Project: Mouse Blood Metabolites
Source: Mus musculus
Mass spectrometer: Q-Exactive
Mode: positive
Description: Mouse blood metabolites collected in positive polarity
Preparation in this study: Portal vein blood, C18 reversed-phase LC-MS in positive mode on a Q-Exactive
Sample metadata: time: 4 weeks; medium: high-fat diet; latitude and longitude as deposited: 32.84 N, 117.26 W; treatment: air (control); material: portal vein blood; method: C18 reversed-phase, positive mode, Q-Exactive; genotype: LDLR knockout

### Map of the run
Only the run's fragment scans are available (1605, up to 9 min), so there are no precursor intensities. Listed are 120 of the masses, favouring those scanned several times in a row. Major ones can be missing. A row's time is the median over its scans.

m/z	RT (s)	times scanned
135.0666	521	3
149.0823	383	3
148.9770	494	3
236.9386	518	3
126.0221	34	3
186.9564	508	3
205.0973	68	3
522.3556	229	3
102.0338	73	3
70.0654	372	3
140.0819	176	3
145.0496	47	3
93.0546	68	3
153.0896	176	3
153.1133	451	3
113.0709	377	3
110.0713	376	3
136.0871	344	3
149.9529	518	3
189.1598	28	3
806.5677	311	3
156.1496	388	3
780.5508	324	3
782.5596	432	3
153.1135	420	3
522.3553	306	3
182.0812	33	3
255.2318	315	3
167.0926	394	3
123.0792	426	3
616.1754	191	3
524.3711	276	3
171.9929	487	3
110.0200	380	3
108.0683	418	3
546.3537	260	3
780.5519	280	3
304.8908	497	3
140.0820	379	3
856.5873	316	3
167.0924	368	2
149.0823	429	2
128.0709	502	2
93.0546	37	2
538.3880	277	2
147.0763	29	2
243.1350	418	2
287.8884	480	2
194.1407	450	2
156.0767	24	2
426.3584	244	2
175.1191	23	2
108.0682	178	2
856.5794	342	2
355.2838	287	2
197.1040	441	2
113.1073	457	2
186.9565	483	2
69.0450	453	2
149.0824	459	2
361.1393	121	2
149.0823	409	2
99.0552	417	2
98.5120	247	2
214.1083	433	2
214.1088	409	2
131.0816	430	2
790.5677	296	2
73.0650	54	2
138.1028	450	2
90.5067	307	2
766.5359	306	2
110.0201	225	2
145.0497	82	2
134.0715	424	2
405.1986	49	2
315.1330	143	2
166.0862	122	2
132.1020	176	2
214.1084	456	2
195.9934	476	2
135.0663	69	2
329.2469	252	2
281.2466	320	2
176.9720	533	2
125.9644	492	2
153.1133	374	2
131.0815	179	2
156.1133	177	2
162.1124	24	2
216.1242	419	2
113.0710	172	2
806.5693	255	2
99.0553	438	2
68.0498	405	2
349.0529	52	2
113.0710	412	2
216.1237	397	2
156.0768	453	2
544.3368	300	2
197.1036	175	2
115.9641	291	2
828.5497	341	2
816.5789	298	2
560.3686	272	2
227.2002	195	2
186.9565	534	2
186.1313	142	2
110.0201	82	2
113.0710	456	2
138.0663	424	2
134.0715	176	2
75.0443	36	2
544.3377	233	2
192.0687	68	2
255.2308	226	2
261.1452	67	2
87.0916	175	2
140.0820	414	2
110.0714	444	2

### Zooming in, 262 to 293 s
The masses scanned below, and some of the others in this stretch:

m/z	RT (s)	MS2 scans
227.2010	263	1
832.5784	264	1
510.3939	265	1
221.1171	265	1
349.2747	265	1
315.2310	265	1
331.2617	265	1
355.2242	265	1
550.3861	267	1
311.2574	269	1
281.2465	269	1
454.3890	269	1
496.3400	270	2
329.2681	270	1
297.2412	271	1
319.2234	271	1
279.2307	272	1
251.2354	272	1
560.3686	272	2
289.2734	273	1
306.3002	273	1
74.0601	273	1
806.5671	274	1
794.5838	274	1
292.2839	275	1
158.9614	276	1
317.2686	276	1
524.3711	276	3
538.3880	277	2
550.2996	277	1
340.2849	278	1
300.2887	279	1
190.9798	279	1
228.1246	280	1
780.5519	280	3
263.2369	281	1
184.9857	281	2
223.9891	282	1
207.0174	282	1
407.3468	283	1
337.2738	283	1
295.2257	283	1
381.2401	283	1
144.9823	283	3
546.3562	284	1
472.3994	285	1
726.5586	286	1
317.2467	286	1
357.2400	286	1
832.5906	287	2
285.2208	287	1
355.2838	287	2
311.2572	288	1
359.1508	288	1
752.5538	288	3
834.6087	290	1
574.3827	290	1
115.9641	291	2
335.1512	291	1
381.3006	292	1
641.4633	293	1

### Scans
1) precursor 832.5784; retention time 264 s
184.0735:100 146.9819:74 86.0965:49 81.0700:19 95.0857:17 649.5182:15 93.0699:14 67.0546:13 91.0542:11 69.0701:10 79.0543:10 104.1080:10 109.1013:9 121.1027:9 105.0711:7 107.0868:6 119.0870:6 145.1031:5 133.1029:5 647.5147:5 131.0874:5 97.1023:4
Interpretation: Tentative composition C46H84NNaO8P+. (p = 0.81).
Annotated peaks:
- 146.9819 = C2H5NaO4P+
- 109.1013 = C8H13+
- 107.0868 = C8H11+
- 105.0711 = C8H9+
- 104.1080 = C5H14NO+
- 97.1023 = C7H13+
- 95.0857 = C7H11+
- 93.0699 = C7H9+
- 91.0542 = C7H7+
- 86.0965 = C5H12N+
- 81.0700 = C6H9+
- 79.0543 = C6H7+
- 69.0701 = C5H9+
- 67.0546 = C5H7+

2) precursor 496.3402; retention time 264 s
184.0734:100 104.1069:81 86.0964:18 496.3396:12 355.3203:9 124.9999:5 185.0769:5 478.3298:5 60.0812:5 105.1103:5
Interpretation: The ion is C24H51NO7P+. (p = 1.00).
Annotated peaks:
- 496.3396 = precursor
- 478.3298 = C24H49NO6P+
- 355.3203 = C22H43O3+
- 184.0734 = C5H15NO4P+
- 124.9999 = C2H6O4P+
- 104.1069 = C5H14NO+
- 86.0964 = C5H12N+
- 60.0812 = C3H10N+

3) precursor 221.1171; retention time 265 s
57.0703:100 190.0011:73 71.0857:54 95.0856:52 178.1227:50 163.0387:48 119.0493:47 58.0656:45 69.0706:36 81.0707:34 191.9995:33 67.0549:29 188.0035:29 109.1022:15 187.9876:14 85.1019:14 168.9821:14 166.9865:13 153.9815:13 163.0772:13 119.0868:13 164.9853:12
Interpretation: The ion is C13H17O3+. (p = 0.97).
Annotated peaks:
- 163.0387 = C9H7O3+
- 119.0868 = C9H11+
- 119.0493 = C8H7O+
- 109.1022 = C8H13+
- 95.0856 = C7H11+
- 85.1019 = C6H13+
- 81.0707 = C6H9+
- 71.0857 = C5H11+
- 69.0706 = C5H9+
- 67.0549 = C5H7+
- 57.0703 = C4H9+

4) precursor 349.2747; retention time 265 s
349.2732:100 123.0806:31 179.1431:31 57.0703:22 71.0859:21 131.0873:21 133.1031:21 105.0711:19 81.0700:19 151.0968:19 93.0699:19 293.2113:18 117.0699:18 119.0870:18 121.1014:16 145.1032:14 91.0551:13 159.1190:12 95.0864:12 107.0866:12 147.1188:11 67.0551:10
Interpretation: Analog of Androsterone (CC12CCC3C(CCC4CC(O)CCC43C)C1CCC2=O); mass difference +58.0419, +C3H6O. That gives C22H36O3 ([M+H]+). The link is tentative.
Annotated peaks:
- 349.2732 = precursor
- 179.1431 = C12H19O+
- 123.0806 = C8H11O+
- 121.1014 = C9H13+
- 117.0699 = C9H9+
- 107.0866 = C8H11+
- 105.0711 = C8H9+
- 95.0864 = C7H11+
- 93.0699 = C7H9+
- 91.0551 = C7H7+
- 81.0700 = C6H9+
- 67.0551 = C5H7+
- 57.0703 = C4H9+

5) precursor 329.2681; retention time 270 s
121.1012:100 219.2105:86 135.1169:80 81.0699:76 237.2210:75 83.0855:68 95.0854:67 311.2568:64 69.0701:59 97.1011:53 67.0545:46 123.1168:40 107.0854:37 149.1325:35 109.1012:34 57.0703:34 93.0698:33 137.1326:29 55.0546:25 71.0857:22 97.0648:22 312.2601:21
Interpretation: Likely formula C19H36O4 ([M+H]+, ion C19H37O4+). (p = 0.97).
Annotated peaks:
- 311.2568 = C19H35O3+
- 237.2210 = C16H29O+
- 219.2105 = C16H27+
- 149.1325 = C11H17+
- 137.1326 = C10H17+
- 135.1169 = C10H15+
- 123.1168 = C9H15+
- 121.1012 = C9H13+
- 109.1012 = C8H13+
- 107.0854 = C8H11+
- 97.1011 = C7H13+
- 97.0648 = C6H9O+
- 95.0854 = C7H11+
- 93.0698 = C7H9+
- 83.0855 = C6H11+
- 81.0699 = C6H9+
- 71.0857 = C5H11+
- 69.0701 = C5H9+
- 67.0545 = C5H7+
- 57.0703 = C4H9+
- 55.0546 = C4H7+

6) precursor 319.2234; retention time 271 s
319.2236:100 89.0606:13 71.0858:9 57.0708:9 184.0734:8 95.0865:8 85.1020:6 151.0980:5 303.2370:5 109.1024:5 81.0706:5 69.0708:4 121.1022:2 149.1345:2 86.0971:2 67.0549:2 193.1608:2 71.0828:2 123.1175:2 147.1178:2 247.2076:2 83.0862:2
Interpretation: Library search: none. Tentative formulas, best first: C15H31N2O5+ 0.24. Fragments with one fitting formula: 147.1178 C11H15+, 123.1175 C9H15+, 121.1022 C9H13+, 109.1024 C8H13+, 95.0865 C7H11+, 89.0606 C4H9O2+, 86.0971 C5H12N+, 85.1020 C6H13+, 83.0862 C6H11+, 81.0706 C6H9+, 71.0858 C5H11+, 69.0708 C5H9+, 67.0549 C5H7+, 57.0708 C4H9+. Possible markers: 89.0606 (polyethylene glycol unit).

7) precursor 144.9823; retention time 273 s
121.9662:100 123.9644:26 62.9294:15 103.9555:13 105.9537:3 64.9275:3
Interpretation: Likely inorganic or metal-containing ion. (p = 0.80)

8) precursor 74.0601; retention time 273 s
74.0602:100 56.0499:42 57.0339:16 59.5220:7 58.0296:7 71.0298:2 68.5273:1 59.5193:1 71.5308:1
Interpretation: Likely formula C3H7NO ([M+H]+, ion C3H8NO+). (p = 0.99).
Ranked candidates for C3H7NO [M+H]+:
- 0.39 Aminoacetone, CC(=O)CN
- 0.04 Propanamide, CCC(N)=O
- 0.03 3-Aminopropanal, NCCC=O
- 0.54 something else
Annotated peaks:
- 74.0602 = precursor
- 58.0296 = C2H4NO+
- 57.0339 = C3H5O+
- 56.0499 = C3H6N+

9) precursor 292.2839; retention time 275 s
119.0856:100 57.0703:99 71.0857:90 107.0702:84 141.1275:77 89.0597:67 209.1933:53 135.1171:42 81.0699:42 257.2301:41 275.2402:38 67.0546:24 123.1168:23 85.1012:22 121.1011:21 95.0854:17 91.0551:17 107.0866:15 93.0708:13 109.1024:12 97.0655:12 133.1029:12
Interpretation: Tentative composition C16H38NO3+. Another ion of the same compound would help confirm this. (p = 0.85).
Annotated peaks:
- 141.1275 = C9H17O+
- 135.1171 = C10H15+
- 123.1168 = C9H15+
- 121.1011 = C9H13+
- 109.1024 = C8H13+
- 107.0866 = C8H11+
- 107.0702 = C4H11O3+
- 97.0655 = C6H9O+
- 95.0854 = C7H11+
- 93.0708 = C7H9+
- 85.1012 = C6H13+
- 81.0699 = C6H9+
- 71.0857 = C5H11+
- 67.0546 = C5H7+
- 57.0703 = C4H9+

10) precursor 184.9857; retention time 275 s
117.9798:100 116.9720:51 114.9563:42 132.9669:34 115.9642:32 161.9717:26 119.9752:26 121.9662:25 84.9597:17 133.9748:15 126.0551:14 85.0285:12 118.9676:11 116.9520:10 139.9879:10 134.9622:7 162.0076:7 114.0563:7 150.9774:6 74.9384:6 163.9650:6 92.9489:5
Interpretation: Likely inorganic or metal-containing ion. (p = 0.80)

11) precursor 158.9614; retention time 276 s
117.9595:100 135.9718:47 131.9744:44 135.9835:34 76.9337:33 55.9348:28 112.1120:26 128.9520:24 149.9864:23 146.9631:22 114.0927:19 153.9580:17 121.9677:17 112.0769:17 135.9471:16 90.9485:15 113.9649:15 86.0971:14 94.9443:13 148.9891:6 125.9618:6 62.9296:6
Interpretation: Likely salt cluster ion. This scan alone may not settle the call. (p = 0.78)

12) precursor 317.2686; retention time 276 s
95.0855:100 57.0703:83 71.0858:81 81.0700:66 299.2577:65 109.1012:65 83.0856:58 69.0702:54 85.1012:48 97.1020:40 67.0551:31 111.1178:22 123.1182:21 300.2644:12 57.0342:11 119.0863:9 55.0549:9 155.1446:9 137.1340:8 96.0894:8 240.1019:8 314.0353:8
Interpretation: Tentatively the lipid MG 15:0 (C18H36O4, [M+H]+). (p = 0.66).
Annotated peaks:
- 299.2577 = C18H35O3+
- 123.1182 = C9H15+
- 119.0863 = C9H11+
- 111.1178 = C8H15+
- 109.1012 = C8H13+
- 97.1020 = C7H13+
- 95.0855 = C7H11+
- 85.1012 = C6H13+
- 83.0856 = C6H11+
- 81.0700 = C6H9+
- 71.0858 = C5H11+
- 69.0702 = C5H9+
- 67.0551 = C5H7+
- 57.0703 = C4H9+
- 57.0342 = C3H5O+
- 55.0549 = C4H7+

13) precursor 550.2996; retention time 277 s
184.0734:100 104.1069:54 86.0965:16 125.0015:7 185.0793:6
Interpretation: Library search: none. Tentative formulas, best first: C22H49NO12P+ 0.09. Fragments with one fitting formula: 104.1069 C5H14NO+, 86.0965 C5H12N+. Possible markers: 104.1069 (choline).

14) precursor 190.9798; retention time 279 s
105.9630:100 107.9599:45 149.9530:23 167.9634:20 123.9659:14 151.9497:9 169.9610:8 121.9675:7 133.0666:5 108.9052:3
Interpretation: Likely inorganic or metal-containing ion. (p = 0.80)

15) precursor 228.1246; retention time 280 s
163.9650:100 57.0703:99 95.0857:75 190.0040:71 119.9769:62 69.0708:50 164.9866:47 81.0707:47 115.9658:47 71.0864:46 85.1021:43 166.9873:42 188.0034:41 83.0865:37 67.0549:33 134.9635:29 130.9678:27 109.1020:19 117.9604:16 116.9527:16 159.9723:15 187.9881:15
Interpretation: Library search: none. Formula: undetermined. Fragments with one fitting formula: 109.1020 C8H13+, 95.0857 C7H11+, 85.1021 C6H13+, 83.0865 C6H11+, 81.0707 C6H9+, 71.0864 C5H11+, 69.0708 C5H9+, 67.0549 C5H7+, 57.0703 C4H9+.

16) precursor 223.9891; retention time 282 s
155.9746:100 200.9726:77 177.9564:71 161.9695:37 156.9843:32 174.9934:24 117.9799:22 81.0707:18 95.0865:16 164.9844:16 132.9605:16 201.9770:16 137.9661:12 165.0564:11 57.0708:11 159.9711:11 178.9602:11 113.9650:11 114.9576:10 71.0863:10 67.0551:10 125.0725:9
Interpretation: Likely inorganic or metal-containing ion. (p = 0.80)

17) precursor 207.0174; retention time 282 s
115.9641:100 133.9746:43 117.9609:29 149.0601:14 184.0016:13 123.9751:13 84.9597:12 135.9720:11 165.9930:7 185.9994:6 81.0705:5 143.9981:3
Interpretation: Likely inorganic or metal-containing ion. (p = 0.80)

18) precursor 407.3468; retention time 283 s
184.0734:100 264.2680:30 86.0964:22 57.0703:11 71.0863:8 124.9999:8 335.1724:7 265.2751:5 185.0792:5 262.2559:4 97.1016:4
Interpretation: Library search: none. Formula: undetermined. Fragments with one fitting formula: 86.0964 C5H12N+, 71.0863 C5H11+, 57.0703 C4H9+.

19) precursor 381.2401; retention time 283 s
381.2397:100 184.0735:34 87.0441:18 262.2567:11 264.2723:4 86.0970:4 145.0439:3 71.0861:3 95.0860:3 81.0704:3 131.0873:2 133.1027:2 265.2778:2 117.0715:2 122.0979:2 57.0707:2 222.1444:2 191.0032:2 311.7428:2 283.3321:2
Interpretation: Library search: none. Formula: undetermined. Fragments with one fitting formula: 95.0860 C7H11+, 87.0441 C4H7O2+, 86.0970 C5H12N+, 81.0704 C6H9+, 71.0861 C5H11+, 57.0707 C4H9+.

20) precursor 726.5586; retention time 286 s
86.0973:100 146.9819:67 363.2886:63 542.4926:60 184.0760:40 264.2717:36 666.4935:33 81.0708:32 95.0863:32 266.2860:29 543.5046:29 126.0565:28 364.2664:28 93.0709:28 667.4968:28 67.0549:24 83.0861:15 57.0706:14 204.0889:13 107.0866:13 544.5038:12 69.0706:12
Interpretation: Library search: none. Formula: undetermined. Fragments with one fitting formula: 107.0866 C8H11+, 95.0863 C7H11+, 93.0709 C7H9+, 86.0973 C5H12N+, 83.0861 C6H11+, 81.0708 C6H9+, 69.0706 C5H9+, 67.0549 C5H7+, 57.0706 C4H9+.

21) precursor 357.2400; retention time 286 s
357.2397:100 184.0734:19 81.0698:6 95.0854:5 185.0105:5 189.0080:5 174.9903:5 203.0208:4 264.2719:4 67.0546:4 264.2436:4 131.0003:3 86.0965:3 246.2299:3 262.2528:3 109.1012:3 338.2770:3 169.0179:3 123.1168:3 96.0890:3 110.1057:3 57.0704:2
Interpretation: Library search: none. Formula: undetermined. Fragments with one fitting formula: 123.1168 C9H15+, 109.1012 C8H13+, 95.0854 C7H11+, 86.0965 C5H12N+, 81.0698 C6H9+, 67.0546 C5H7+, 57.0704 C4H9+.

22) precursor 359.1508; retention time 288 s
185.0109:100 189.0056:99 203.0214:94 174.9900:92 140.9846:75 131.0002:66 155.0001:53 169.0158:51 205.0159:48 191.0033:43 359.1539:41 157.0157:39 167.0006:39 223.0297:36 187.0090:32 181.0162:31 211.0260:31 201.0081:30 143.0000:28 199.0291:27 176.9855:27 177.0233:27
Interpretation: Likely metal adduct ion. (p = 0.81)

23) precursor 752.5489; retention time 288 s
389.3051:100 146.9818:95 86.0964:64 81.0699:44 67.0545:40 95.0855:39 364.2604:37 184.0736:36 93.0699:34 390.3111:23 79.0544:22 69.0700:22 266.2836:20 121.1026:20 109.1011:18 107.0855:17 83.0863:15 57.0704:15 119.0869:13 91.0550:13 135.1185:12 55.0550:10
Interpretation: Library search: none. Formula: undetermined. Fragments with one fitting formula: 121.1026 C9H13+, 109.1011 C8H13+, 107.0855 C8H11+, 95.0855 C7H11+, 93.0699 C7H9+, 91.0550 C7H7+, 86.0964 C5H12N+, 83.0863 C6H11+, 81.0699 C6H9+, 79.0544 C6H7+, 69.0700 C5H9+, 67.0545 C5H7+, 57.0704 C4H9+, 55.0550 C4H7+.

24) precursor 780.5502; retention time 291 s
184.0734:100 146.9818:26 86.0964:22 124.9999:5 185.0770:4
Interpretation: Tentatively the lipid PC 36:5 (C44H78NO8P, [M+H]+). (p = 0.68).
Annotated peaks:
- 184.0734 = C5H15NO4P+
- 124.9999 = C2H6O4P+
- 86.0964 = C5H12N+

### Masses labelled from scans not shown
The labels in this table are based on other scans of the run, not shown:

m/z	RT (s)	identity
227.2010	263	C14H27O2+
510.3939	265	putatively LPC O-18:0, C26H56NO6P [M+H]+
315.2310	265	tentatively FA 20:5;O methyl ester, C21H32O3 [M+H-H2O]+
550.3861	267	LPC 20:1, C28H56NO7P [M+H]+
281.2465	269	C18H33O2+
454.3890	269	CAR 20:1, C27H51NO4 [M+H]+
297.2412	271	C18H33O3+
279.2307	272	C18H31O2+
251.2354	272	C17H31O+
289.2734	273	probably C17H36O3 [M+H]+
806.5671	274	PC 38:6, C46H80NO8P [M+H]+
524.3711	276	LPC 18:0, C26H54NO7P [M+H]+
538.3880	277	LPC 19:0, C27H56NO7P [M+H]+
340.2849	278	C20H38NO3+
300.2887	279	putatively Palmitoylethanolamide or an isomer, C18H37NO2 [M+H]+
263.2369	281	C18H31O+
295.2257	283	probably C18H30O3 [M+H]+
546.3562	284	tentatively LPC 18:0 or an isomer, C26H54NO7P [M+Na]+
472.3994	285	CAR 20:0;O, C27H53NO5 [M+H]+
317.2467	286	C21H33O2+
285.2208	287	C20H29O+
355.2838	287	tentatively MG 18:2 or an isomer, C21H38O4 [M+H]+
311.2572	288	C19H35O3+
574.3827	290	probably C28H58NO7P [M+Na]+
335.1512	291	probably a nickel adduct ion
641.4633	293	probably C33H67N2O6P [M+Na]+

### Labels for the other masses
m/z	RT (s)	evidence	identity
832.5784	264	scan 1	tentatively C46H84NNaO8P+
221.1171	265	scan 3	C13H17O3+
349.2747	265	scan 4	probably C22H36O3 [M+H]+
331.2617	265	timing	probably [M+H-H2O]+ of the molecule that gives 349.2747 (C22H36O3)
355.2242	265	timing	probably [M+Na]+ of the molecule that gives 315.2310 (tentatively FA 20:5;O methyl ester)
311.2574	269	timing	probably [M+H-H2O]+ of the molecule that gives 329.2681 (C19H36O4)
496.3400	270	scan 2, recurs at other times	C24H51NO7P+ (perhaps background, or a peak's tail)
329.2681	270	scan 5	probably C19H36O4 [M+H]+
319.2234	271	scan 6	unlabelled
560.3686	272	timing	probably [M+Na]+ of the molecule that gives 538.3880 (LPC 19:0)
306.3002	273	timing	probably [M+NH4]+ of the molecule that gives 289.2734 (C17H36O3)
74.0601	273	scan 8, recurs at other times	probably C3H7NO [M+H]+ (perhaps background, or a peak's tail)
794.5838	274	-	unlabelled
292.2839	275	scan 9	tentatively C16H38NO3+
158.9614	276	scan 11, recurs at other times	probably a salt cluster ion (perhaps background, or a peak's tail)
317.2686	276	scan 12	tentatively MG 15:0, C18H36O4 [M+H]+
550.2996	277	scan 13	unlabelled
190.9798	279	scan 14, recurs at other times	probably an inorganic or metal-containing ion (perhaps background, or a peak's tail)
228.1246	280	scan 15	unlabelled
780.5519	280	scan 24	tentatively PC 36:5, C44H78NO8P [M+H]+
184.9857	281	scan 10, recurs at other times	probably an inorganic or metal-containing ion (perhaps background, or a peak's tail)
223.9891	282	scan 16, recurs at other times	probably an inorganic or metal-containing ion (perhaps background, or a peak's tail)
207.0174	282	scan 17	probably an inorganic or metal-containing ion
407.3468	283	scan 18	unlabelled
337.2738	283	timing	probably [M+H-H2O]+ of the molecule that gives 355.2838 (tentatively MG 18:2 or an isomer)
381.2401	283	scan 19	unlabelled
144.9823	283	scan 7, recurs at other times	probably an inorganic or metal-containing ion (perhaps background, or a peak's tail)
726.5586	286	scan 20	unlabelled
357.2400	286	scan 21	unlabelled
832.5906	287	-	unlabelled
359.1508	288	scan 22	probably a metal adduct ion
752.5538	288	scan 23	unlabelled
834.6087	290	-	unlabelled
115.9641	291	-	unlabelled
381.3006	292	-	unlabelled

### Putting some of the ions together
- At 265 s, 2 masses probably come from one molecule, C22H36O3: 349.2747 [M+H]+ and 331.2617 [M+H-H2O]+.
- At 265 s, 2 masses probably come from one molecule, tentatively FA 20:5;O methyl ester (C21H32O3): 315.2310 [M+H-H2O]+ and 355.2242 [M+Na]+.
- At 270 s, 2 masses probably come from one molecule, C19H36O4: 329.2681 [M+H]+ and 311.2574 [M+H-H2O]+.
- At 273 s, 2 masses probably come from one molecule, C17H36O3: 289.2734 [M+H]+ and 306.3002 [M+NH4]+.
- At 277 s, 2 masses probably come from one molecule, LPC 19:0 (C27H56NO7P): 538.3880 [M+H]+ and 560.3686 [M+Na]+.
- At 287 s, 2 masses probably come from one molecule, tentatively MG 18:2 or an isomer (C21H38O4): 355.2838 [M+H]+ and 337.2738 [M+H-H2O]+.